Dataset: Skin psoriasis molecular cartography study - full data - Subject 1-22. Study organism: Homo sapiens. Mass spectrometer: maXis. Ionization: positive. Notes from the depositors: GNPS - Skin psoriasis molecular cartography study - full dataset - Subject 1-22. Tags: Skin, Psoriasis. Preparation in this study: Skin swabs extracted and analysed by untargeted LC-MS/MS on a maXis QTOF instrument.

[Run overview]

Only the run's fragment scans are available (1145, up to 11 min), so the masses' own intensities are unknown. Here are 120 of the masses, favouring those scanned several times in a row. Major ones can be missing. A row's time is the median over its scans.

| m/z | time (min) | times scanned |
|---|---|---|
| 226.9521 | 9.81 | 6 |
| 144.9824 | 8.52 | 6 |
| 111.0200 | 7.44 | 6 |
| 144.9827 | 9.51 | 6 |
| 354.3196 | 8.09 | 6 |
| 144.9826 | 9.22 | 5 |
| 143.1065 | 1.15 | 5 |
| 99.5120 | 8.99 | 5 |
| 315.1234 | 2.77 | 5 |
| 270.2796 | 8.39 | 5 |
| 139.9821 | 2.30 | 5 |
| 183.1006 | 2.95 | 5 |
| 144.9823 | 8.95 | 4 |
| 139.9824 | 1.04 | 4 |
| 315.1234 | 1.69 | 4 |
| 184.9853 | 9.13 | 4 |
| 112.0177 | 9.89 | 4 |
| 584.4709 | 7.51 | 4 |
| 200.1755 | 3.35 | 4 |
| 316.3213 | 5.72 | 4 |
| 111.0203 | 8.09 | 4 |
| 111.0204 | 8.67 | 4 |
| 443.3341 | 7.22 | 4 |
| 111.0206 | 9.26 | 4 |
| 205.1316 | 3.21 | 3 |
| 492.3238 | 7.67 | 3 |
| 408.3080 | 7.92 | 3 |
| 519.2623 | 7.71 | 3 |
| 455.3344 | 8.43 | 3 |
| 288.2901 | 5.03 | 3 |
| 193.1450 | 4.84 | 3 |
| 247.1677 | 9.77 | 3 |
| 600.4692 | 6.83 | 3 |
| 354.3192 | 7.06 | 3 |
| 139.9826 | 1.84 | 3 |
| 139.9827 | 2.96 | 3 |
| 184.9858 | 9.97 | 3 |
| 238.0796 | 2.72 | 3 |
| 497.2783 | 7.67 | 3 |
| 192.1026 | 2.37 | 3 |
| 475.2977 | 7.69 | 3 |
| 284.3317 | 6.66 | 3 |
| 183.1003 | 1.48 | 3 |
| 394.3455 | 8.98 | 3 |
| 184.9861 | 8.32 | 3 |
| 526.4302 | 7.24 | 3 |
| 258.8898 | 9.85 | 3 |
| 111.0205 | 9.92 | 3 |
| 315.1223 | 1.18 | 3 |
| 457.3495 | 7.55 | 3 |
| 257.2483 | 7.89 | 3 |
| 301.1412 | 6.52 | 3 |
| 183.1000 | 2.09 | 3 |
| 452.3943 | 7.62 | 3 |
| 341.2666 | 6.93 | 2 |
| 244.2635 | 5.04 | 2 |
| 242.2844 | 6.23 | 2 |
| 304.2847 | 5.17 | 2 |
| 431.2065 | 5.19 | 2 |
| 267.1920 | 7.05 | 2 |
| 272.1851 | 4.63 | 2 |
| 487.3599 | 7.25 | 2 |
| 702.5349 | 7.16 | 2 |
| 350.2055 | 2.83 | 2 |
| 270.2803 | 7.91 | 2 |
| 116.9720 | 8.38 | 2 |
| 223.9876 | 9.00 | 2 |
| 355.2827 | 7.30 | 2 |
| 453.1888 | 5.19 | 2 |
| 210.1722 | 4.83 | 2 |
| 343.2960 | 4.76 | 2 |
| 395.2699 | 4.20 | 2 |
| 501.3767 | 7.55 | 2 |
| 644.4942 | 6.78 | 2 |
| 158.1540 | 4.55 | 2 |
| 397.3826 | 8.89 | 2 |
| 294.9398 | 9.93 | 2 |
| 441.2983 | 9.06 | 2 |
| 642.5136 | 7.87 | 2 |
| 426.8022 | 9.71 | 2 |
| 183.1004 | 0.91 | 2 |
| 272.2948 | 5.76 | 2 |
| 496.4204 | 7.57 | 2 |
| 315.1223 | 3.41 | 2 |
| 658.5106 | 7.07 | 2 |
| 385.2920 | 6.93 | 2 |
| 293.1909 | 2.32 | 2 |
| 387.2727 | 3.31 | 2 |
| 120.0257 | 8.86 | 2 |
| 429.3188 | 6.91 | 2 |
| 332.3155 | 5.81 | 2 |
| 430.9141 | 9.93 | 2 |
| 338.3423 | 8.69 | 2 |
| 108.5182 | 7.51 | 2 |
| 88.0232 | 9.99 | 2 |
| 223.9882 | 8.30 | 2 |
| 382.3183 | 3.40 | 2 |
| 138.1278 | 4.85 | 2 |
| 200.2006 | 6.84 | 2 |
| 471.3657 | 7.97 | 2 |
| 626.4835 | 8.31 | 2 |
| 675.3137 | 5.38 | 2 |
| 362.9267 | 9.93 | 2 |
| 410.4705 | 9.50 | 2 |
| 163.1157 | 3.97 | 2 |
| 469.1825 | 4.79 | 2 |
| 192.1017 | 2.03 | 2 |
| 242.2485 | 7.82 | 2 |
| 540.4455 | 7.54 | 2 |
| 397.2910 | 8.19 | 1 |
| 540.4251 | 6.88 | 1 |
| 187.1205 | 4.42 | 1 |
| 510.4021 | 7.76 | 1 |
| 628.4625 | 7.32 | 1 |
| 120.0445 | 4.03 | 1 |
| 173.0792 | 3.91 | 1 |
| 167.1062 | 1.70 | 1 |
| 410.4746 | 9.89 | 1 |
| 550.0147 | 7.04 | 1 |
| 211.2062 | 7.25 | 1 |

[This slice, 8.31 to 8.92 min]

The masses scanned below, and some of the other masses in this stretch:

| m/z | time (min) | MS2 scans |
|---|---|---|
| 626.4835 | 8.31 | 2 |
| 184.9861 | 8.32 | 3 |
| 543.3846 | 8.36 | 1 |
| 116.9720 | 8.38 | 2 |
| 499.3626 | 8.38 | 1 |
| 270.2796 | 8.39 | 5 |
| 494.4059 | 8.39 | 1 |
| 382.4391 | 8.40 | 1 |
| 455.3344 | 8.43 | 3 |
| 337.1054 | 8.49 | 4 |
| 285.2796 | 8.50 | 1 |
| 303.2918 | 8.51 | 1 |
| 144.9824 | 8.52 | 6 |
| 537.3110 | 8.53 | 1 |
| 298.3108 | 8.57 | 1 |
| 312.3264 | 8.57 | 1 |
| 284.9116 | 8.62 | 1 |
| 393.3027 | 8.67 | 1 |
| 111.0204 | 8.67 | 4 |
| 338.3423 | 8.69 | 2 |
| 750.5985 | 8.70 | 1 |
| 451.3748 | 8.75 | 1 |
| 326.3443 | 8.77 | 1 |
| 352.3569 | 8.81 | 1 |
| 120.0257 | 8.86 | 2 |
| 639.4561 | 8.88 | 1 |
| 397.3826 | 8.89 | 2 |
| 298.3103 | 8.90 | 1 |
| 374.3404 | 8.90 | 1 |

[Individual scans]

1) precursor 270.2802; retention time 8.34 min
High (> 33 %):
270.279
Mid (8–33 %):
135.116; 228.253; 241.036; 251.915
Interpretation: Tentative composition C17H36NO+. This scan alone may not settle the call.

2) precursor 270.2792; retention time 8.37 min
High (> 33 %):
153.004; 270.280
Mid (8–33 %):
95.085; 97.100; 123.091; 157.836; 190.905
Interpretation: Tentative composition C17H36NO+. This scan alone may not settle the call.

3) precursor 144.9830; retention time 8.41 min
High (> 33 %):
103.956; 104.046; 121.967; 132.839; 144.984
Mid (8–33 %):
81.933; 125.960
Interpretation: Reads as inorganic or metal-containing ion.

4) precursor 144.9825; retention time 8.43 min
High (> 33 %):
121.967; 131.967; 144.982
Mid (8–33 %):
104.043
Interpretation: Tentative composition C5H2N2NaS+.

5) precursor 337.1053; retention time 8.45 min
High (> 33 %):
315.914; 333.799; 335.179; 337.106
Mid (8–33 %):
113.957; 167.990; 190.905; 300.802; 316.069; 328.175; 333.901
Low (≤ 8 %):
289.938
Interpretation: Tentative composition C18H18NaO5+. This ion alone may not settle the call. Some main peaks are unassigned, so the spectrum may be mixed.

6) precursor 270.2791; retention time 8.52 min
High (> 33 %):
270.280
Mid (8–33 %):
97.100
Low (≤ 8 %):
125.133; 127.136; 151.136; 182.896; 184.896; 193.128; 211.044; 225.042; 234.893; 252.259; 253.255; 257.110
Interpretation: Tentative composition C17H36NO+.

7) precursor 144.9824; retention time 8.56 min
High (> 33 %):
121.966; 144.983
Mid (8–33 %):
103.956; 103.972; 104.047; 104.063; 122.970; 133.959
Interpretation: The ion is C5H2N2NaS+. This scan alone may not settle the call. Some main peaks are unassigned, so the spectrum may be mixed.

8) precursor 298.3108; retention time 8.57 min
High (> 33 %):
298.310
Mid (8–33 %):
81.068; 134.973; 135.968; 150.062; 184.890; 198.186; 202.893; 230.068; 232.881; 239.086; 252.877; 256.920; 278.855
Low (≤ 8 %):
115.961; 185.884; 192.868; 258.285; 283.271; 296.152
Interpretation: Tentative composition C19H40NO+. This scan alone may not settle the call. Some main peaks are unassigned, so the spectrum may be mixed.

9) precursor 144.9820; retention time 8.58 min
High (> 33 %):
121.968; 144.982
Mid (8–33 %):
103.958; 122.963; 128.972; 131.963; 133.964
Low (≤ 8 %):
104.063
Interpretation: Tentative composition C5H2N2NaS+. This scan alone may not settle the call. Some main peaks are unassigned, so the spectrum may be mixed.

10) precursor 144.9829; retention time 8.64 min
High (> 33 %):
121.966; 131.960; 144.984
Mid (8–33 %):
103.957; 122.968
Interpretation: Tentative composition C5H2N2NaS+. This scan alone may not settle the call. Some main peaks are unassigned, so the spectrum may be mixed.

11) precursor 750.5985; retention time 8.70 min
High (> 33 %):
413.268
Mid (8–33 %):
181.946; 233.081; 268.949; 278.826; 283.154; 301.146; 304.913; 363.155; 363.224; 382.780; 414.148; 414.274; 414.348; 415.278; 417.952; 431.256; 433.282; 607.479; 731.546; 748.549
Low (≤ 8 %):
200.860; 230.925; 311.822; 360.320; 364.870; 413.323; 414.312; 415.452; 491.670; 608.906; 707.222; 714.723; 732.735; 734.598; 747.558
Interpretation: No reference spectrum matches. Ranked ion formulas (unconfirmed): C41H85NO8P+ 0.26.

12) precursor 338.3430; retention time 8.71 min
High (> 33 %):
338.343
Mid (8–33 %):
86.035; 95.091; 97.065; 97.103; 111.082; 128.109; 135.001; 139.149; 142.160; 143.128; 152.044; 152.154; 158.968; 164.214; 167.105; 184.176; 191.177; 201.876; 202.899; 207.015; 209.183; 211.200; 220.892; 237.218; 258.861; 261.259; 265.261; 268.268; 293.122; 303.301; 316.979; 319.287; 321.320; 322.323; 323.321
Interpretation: The ion is C22H44NO+. This scan alone may not settle the call. Some main peaks are unassigned, so the spectrum may be mixed.

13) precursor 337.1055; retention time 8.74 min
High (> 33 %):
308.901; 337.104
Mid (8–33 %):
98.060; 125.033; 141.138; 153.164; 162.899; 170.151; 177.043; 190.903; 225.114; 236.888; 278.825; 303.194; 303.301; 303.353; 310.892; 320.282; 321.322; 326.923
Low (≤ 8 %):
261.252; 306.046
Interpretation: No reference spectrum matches. No formula scored well. Fragments with one fitting formula: 153.164 C11H21+, 141.138 C8H17N2+.

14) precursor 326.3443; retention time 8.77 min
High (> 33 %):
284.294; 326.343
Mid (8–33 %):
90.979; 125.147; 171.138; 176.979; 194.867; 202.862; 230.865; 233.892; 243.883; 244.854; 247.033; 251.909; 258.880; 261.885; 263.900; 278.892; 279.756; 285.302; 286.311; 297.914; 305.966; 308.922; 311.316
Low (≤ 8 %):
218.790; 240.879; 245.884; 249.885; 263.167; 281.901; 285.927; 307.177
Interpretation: Tentative composition C21H44NO+. This scan alone may not settle the call.

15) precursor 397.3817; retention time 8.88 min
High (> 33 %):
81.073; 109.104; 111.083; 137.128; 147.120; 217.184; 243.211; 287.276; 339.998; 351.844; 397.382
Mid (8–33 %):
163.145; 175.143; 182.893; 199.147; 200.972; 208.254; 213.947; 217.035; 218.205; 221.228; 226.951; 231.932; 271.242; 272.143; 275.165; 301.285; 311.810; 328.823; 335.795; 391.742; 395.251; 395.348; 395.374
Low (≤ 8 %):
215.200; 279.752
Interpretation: Tentative composition C29H49+. Some main peaks are unassigned, so the spectrum may be mixed.

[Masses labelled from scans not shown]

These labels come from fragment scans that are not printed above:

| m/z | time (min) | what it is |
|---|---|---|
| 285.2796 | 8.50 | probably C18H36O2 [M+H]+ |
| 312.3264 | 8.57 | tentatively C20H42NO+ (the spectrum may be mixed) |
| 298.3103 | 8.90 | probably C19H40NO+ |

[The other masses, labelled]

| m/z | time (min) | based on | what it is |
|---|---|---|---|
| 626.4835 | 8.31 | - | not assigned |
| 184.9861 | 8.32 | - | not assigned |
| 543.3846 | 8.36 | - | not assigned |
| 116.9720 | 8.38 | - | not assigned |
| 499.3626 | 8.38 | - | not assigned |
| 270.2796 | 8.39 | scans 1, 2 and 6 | tentatively C17H36NO+ |
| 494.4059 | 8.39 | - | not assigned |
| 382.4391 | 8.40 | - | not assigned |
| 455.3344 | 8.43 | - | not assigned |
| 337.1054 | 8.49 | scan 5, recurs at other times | tentatively C18H18NaO5+ (the spectrum may be mixed) (perhaps background, or a peak's tail) |
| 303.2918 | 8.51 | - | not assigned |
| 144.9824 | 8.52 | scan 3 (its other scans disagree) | probably an inorganic or metal-containing ion |
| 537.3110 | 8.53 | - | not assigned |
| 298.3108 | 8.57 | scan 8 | tentatively C19H40NO+ (the spectrum may be mixed) |
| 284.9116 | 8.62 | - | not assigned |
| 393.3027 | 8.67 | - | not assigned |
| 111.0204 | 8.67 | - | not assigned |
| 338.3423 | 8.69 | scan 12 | probably C22H44NO+ (the spectrum may be mixed) |
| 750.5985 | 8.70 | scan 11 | not assigned |
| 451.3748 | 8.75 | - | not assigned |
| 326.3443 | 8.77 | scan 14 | tentatively C21H44NO+ |
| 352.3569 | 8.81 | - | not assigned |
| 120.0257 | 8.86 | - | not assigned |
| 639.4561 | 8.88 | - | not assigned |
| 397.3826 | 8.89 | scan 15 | tentatively C29H49+ (the spectrum may be mixed) |
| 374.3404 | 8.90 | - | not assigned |